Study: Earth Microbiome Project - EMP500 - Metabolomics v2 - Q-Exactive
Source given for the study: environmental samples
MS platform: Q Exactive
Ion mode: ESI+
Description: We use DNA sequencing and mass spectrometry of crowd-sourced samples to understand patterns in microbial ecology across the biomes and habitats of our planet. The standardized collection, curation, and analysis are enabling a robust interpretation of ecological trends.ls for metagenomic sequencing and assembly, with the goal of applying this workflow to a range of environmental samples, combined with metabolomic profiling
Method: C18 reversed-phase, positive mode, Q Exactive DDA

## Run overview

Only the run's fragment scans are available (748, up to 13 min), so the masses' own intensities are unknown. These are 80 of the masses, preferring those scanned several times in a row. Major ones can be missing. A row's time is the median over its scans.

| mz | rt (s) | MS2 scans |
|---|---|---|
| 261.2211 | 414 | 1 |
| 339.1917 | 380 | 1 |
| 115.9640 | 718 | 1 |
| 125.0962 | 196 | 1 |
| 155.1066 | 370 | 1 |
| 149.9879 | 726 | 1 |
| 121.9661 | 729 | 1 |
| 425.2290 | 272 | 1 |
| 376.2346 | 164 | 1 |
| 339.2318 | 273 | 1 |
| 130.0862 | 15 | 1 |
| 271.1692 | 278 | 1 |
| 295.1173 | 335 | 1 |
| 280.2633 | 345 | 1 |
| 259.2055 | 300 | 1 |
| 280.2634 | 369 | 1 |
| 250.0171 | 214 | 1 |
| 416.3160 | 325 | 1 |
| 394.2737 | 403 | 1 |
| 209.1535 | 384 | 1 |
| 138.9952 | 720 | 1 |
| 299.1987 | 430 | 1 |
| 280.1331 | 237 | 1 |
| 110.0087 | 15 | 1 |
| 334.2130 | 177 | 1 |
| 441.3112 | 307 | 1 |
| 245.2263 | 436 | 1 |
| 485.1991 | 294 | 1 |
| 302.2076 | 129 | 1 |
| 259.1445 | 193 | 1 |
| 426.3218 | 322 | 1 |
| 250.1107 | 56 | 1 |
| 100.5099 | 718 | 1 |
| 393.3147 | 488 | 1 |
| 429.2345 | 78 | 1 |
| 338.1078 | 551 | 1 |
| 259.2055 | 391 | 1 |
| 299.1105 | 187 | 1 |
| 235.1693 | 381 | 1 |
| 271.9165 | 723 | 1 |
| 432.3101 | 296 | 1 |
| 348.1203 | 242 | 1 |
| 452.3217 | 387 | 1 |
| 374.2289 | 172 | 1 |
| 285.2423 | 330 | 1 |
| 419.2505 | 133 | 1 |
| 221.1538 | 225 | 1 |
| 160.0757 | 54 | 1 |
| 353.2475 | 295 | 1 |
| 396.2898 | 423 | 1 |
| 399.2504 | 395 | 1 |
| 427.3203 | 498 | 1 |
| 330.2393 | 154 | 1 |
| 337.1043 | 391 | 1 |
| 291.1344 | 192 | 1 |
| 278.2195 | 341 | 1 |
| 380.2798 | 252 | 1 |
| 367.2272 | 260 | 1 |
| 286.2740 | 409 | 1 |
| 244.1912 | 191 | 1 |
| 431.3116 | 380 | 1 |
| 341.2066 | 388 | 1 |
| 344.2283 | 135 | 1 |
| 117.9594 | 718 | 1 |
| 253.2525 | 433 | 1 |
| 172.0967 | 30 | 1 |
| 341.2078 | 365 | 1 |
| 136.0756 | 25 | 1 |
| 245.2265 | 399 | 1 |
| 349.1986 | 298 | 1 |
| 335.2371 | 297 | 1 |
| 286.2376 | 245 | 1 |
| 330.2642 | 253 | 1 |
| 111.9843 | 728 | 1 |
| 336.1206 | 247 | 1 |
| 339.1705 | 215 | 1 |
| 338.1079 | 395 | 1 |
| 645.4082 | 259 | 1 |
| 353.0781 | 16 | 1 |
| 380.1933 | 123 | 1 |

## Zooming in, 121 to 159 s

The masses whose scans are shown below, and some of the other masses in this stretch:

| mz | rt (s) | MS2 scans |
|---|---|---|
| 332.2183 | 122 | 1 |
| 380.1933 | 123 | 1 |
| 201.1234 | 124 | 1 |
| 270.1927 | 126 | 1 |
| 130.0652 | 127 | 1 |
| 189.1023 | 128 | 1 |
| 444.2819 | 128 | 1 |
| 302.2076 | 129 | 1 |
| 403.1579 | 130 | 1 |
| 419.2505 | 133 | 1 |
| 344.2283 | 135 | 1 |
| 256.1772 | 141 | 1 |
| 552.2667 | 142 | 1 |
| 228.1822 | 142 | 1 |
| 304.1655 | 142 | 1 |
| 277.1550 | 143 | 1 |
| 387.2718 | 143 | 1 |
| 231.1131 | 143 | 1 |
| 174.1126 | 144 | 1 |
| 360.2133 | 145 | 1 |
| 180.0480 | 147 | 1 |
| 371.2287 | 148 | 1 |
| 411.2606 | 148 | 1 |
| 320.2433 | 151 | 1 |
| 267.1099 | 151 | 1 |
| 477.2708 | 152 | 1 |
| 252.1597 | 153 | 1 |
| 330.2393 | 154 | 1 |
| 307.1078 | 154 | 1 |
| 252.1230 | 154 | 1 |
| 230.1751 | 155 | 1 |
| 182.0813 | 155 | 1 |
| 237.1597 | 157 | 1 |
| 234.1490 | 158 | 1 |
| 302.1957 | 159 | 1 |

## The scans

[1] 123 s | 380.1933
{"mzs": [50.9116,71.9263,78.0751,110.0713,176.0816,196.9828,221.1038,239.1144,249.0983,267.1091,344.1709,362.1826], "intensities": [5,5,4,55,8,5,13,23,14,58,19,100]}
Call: Precursor loses H2O to 362.1826. Tentative formulas, best first: C17H26N5O5+, score 0.63. If right, neutral C17H25N5O5, [M+H]+. Assuming C17H26N5O5+: fragments: 362.1826 C17H24N5O4+, 344.1709 C17H22N5O3+, 267.1091 C11H15N4O4+, 249.0983 C11H13N4O3+, 239.1144 C10H15N4O3+, 221.1038 C10H13N4O2+, 176.0816 C9H10N3O+, 110.0713 C5H8N3+. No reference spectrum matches.

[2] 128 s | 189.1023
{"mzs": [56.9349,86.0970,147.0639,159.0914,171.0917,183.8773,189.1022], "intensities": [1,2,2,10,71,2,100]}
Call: Ion C11H13N2O+, likely [M+H]+ of C11H12N2O; structure open. Confidence 0.95.
Fragment ions:
- 159.0914 C10H11N2+ (CH2O lost)
- 171.0917 C11H11N2+ (H2O lost)
- 189.1022 C11H13N2O+ precursor

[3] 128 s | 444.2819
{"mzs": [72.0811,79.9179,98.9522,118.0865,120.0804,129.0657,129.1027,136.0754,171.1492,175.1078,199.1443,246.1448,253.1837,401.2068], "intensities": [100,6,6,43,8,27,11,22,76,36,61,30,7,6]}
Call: Ion C20H38N5O6+, likely [M+H]+ of C20H37N5O6; structure open. Confidence 0.97.
Structure candidates for C20H37N5O6 [M+H]+, most likely first:
- CC(NC(=O)C(NC(=O)C(N)C(C)C)C(C)C)C(=O)NCC(=O)NC(C(=O)O)C(C)C (in silico): 21%
- not listed: 79%
Fragment ions:
- 72.0811 C4H10N+
- 118.0865 C5H12NO2+
- 120.0804 C8H10N+
- 129.0657 C5H9N2O2+
- 129.1027 C6H13N2O+
- 136.0754 C8H10NO+
- 171.1492 C9H19N2O+
- 175.1078 C7H15N2O3+
- 199.1443 C10H19N2O2+
- 246.1448 C10H20N3O4+ (C10H18N2O2 lost)

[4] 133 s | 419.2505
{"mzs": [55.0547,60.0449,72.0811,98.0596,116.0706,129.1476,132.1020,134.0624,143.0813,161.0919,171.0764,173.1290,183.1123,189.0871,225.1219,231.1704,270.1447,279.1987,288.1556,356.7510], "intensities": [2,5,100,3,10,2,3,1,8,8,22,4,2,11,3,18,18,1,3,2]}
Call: Ion C18H35N4O7+, likely [M+H]+ of C18H34N4O7; structure open. Confidence 0.98.
Structure candidates for C18H34N4O7 [M+H]+, most likely first:
- CC(C)CC(NC(=O)C(NC(=O)C(NC(=O)C(N)CO)C(C)O)C(C)C)C(=O)O: 22%
- CCC(C)C(NC(=O)C(NC(=O)C(NC(=O)C(N)CO)C(C)O)C(C)C)C(=O)O (in silico): 3%
- not listed: 75%
Fragment ions:
- 60.0449 C2H6NO+
- 72.0811 C4H10N+
- 116.0706 C5H10NO2+
- 143.0813 C6H11N2O2+
- 161.0919 C6H13N2O3+
- 171.0764 C7H11N2O3+
- 173.1290 C8H17N2O2+
- 189.0871 C7H13N2O4+
- 231.1704 C11H23N2O3+ (C7H12N2O4 lost)
- 270.1447 C12H20N3O4+ (C6H15NO3 lost)

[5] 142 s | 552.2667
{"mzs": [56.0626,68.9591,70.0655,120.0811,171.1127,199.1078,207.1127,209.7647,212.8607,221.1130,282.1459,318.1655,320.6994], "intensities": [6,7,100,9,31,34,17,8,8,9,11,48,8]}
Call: Ion C25H38N5O9+, likely [M+H]+ of C25H37N5O9; structure open. Confidence 0.97.
Structure candidates for C25H37N5O9 [M+H]+, most likely first:
- CC(O)C(NC(=O)C(NC(=O)C1CCCN1C(=O)C(Cc1ccccc1)NC(=O)C(N)CO)C(C)O)C(=O)O (in silico): 20%
- not listed: 80%
Fragment ions:
- 70.0655 C4H8N+
- 120.0811 C8H10N+
- 171.1127 C8H15N2O2+
- 199.1078 C9H15N2O3+
- 207.1127 C11H15N2O2+
- 221.1130 C8H17N2O5+
- 282.1459 C15H22O5+•
- 318.1655 C13H24N3O6+

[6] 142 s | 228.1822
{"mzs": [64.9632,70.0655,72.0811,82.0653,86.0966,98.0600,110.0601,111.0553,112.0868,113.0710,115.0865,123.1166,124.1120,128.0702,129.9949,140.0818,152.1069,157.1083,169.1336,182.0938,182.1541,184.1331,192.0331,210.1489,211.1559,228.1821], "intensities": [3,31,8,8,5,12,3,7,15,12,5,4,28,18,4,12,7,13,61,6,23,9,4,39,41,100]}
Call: Tentative composition C10H22N5O+. The call may need more than this one scan. Confidence 0.53.
Fragment ions:
- 70.0655 C4H8N+ (C6H14N4O lost)
- 72.0811 C4H10N+ (C6H12N4O lost)
- 82.0653 C5H8N+ (C5H14N4O lost)
- 86.0966 C5H12N+ (C5H10N4O lost)
- 98.0600 C5H8NO+ (C5H14N4 lost)
- 110.0601 C6H8NO+ (C4H14N4 lost)
- 111.0553 C5H7N2O+ (C5H15N3 lost)
- 112.0868 C5H10N3+ (C5H12N2O lost)
- 113.0710 C5H9N2O+ (C5H13N3 lost)
- 115.0865 C5H11N2O+ (C5H11N3 lost)
- 124.1120 C8H14N+ (C2H8N4O lost)
- 140.0818 C6H10N3O+ (C4H12N2 lost)
- 157.1083 C6H13N4O+ (C4H9N lost)
- 169.1336 C9H17N2O+ (CH5N3 lost)
- 211.1559 C10H19N4O+ (NH3 lost)
- 228.1821 C10H22N5O+ precursor

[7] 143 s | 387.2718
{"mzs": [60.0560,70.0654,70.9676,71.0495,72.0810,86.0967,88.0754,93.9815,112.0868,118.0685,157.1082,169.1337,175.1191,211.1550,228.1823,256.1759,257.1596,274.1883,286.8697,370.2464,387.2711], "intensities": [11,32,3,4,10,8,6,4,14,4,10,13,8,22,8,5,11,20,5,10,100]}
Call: Ion C17H35N6O4+, likely [M+H]+ of C17H34N6O4; structure open. Confidence 0.95. Likely class: Polypeptides.
Structure candidates for C17H34N6O4 [M+H]+, most likely first:
- Arg-Val-Ile, CCC(C)C(NC(=O)C(NC(=O)C(N)CCCN=C(N)N)C(C)C)C(=O)O: 17%
- Arg-Val-Leu, CC(C)CC(NC(=O)C(NC(=O)C(N)CCCN=C(N)N)C(C)C)C(=O)O: 9%
- not listed: 74%
Fragment ions:
- 70.0654 C4H8N+
- 71.0495 C4H7O+
- 72.0810 C4H10N+
- 86.0967 C5H12N+
- 88.0754 C4H10NO+
- 112.0868 C5H10N3+
- 157.1082 C6H13N4O+
- 169.1337 C9H17N2O+
- 175.1191 C6H15N4O2+
- 211.1550 C10H19N4O+ (C7H16N2O3 lost)
- 228.1823 C10H22N5O+ (C7H13NO3 lost)
- 256.1759 C11H22N5O2+ (C6H13NO2 lost)
- 274.1883 C11H24N5O3+ (C6H11NO lost)
- 387.2711 C17H35N6O4+ precursor

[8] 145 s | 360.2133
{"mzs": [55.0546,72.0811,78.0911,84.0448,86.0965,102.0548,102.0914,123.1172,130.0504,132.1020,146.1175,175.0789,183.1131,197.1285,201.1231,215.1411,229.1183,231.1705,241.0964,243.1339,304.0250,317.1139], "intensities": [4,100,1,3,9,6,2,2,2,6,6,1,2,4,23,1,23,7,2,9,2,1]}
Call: Ion C16H30N3O6+, likely [M+H]+ of C16H29N3O6; structure open. Confidence 0.96.
Fragment ions:
- 72.0811 C4H10N+
- 86.0965 C5H12N+
- 102.0548 C4H8NO2+
- 132.1020 C6H14NO2+
- 146.1175 C7H16NO2+
- 201.1231 C9H17N2O3+ (C7H13NO3 lost)
- 229.1183 C10H17N2O4+ (C6H13NO2 lost)
- 231.1705 C11H23N2O3+ (C5H7NO3 lost)
- 243.1339 C11H19N2O4+ (C5H11NO2 lost)

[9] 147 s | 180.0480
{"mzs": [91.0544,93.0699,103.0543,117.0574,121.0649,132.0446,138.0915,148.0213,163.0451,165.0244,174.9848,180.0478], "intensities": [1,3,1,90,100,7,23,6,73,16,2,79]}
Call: Ion C9H10NOS+, likely [M+H]+ of C9H9NOS; structure open. Confidence 0.99.
Structure candidates for C9H9NOS [M+H]+, most likely first:
- 3-methylsulfinyl-1H-indole, CS(=O)c1c[nH]c2ccccc12: 21%
- not listed: 79%
Fragment ions:
- 117.0574 C8H7N+•
- 121.0649 C8H9O+ (CHNS lost)
- 132.0446 C8H6NO+ (CH4S lost)
- 148.0213 C8H6NS+ (CH4O lost)
- 163.0451 C9H9NS+•
- 165.0244 C8H7NOS+•
- 180.0478 C9H10NOS+ precursor

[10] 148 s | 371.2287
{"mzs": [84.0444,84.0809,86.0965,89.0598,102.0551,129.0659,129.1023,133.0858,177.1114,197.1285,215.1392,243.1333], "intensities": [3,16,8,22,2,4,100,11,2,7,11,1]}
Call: Composition C17H31N4O5+; not identified further. Confidence 1.00.
Fragment ions:
- 84.0809 C5H10N+
- 86.0965 C5H12N+
- 129.1023 C6H13N2O+
- 197.1285 C10H17N2O2+ (C7H14N2O3 lost)
- 215.1392 C10H19N2O3+ (C7H12N2O2 lost)

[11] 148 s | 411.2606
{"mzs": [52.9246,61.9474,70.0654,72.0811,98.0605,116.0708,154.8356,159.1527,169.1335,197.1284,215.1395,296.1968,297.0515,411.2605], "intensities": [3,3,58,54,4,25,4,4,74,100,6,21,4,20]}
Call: Ion C20H35N4O5+, likely [M+H]+ of C20H34N4O5; structure open. Confidence 0.99.
Structure candidates for C20H34N4O5 [M+H]+, most likely first:
- CC(C)C(N)C(=O)N1CCCC1C(=O)NC(C(=O)N1CCCC1C(=O)O)C(C)C (in silico): 21%
- Pro-Val-Val-Pro, CC(C)C(NC(=O)C1CCCN1)C(=O)NC(C(=O)N1CCCC1C(=O)O)C(C)C: 4%
- not listed: 75%
Fragment ions:
- 70.0654 C4H8N+
- 72.0811 C4H10N+
- 98.0605 C5H8NO+
- 116.0708 C5H10NO2+
- 169.1335 C9H17N2O+
- 197.1284 C10H17N2O2+
- 215.1395 C10H19N2O3+ (C10H16N2O2 lost)
- 296.1968 C15H26N3O3+ (C5H9NO2 lost)
- 411.2605 C20H35N4O5+ precursor

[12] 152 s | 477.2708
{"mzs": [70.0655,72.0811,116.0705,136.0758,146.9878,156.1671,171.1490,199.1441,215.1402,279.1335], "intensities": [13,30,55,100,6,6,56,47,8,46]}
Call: Ion C24H37N4O6+, likely [M+H]+ of C24H36N4O6; structure open. Confidence 0.98.
Structure candidates for C24H36N4O6 [M+H]+, most likely first:
- CC(C)C(N)C(=O)NC(C(=O)NC(Cc1ccc(O)cc1)C(=O)N1CCCC1C(=O)O)C(C)C (in silico): 22%
- not listed: 78%
Fragment ions:
- 70.0655 C4H8N+
- 72.0811 C4H10N+
- 116.0705 C5H10NO2+
- 136.0758 C8H10NO+
- 171.1490 C9H19N2O+
- 199.1441 C10H19N2O2+
- 279.1335 C14H19N2O4+ (C10H18N2O2 lost)

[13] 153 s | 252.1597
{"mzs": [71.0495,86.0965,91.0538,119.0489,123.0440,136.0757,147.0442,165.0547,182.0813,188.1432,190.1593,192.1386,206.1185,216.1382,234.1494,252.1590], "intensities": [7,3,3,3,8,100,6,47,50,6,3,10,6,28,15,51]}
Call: C14H21NO3, [M+H]+: C(=O)(O)C(Cc1ccc(O)cc1)NC(C)CCC or an isomer (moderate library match).
Fragment ions:
- 91.0538 C7H7+ (C7H15NO3 lost)
- 119.0489 C8H7O+ (C6H15NO2 lost)
- 123.0440 C7H7O2+ (C7H15NO lost)
- 136.0757 C8H10NO+ (C6H12O2 lost)
- 165.0547 C9H9O3+ (C5H13N lost)
- 182.0813 C9H12NO3+ (C5H10 lost)
- 188.1432 C13H18N+ (CH2O2 + H2O lost)
- 252.1590 C14H22NO3+ precursor

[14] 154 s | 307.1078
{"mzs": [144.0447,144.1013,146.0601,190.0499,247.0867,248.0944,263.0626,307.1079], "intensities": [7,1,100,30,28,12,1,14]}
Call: Composition C18H15N2O3+; not identified further. Confidence 0.99.
Fragment ions:
- 144.0447 C9H6NO+ (C9H9NO2 lost)
- 146.0601 C9H8NO+ (C9H7NO2 lost)
- 190.0499 C10H8NO3+ (C8H7N lost)
- 247.0867 C16H11N2O+ (C2H4O2 lost)
- 248.0944 C16H12N2O+•
- 307.1079 C18H15N2O3+ precursor

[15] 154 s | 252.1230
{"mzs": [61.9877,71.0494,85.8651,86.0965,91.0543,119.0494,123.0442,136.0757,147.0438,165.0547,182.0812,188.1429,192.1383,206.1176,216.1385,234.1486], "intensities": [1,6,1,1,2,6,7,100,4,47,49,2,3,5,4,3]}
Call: [M+H]+, C13H17NO4, CCCC(=O)NC(Cc1ccc(O)cc1)C(=O)O, Tyr-C4:0 [level 2].
Fragment ions:
- 71.0494 C4H7O+ from *C(=O)CCC
- 91.0543 C7H7+ benzyl/tropylium
- 119.0494 C8H7O+ (C5H11NO3 lost)
- 123.0442 C7H7O2+ (C6H11NO2 lost)
- 136.0757 C8H10NO+ tyrosine immonium
- 147.0438 C9H7O2+ (C4H11NO2 lost)
- 165.0547 C9H9O3+ from *C(Cc1ccc(O)cc1)C(=O)O
- 182.0812 C9H12NO3+ from *NC(Cc1ccc(O)cc1)C(=O)O
- 206.1176 C12H16NO2+ (CH2O2 lost)

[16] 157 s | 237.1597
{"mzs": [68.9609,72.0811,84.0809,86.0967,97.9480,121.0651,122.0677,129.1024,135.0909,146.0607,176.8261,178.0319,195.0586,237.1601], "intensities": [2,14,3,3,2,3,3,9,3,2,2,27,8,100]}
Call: Tentative composition C13H21N2O2+.

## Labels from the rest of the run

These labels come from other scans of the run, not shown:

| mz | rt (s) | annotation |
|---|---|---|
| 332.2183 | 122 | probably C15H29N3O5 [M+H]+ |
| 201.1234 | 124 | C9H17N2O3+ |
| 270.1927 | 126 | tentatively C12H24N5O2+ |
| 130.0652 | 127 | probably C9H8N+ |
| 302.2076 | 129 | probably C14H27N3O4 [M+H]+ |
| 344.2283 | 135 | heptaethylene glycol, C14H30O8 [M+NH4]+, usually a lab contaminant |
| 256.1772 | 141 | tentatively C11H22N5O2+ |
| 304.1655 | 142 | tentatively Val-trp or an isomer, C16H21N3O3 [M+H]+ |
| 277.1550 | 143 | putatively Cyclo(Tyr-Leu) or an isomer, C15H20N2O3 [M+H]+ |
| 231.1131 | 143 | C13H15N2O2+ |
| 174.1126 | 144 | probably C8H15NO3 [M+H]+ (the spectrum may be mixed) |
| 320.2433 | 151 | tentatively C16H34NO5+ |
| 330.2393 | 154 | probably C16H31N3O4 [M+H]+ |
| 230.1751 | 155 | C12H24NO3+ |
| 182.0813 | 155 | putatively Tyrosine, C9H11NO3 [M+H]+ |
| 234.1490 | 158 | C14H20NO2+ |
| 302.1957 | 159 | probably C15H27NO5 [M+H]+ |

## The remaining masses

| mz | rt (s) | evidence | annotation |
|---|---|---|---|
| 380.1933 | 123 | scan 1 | not assigned |
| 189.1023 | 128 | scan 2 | probably C11H12N2O [M+H]+ |
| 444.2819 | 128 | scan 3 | probably C20H37N5O6 [M+H]+ |
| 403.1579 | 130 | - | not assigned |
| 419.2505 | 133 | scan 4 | probably C18H34N4O7 [M+H]+ |
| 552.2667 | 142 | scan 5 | probably C25H37N5O9 [M+H]+ |
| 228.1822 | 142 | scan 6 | tentatively C10H22N5O+ |
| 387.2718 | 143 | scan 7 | probably C17H34N6O4 [M+H]+ |
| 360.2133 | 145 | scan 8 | probably C16H29N3O6 [M+H]+ |
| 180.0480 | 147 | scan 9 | probably C9H9NOS [M+H]+ |
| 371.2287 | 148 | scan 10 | C17H31N4O5+ |
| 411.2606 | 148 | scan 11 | probably C20H34N4O5 [M+H]+ |
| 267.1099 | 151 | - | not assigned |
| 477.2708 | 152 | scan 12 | probably C24H36N4O6 [M+H]+ |
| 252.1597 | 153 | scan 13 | tentatively CCCC(C)NC(Cc1ccc(O)cc1)C(=O)O or an isomer, C14H21NO3 [M+H]+ |
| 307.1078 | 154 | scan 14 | C18H15N2O3+ |
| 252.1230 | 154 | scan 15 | putatively Tyr-C4:0, C13H17NO4 [M+H]+ |
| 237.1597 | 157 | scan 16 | tentatively C13H21N2O2+ |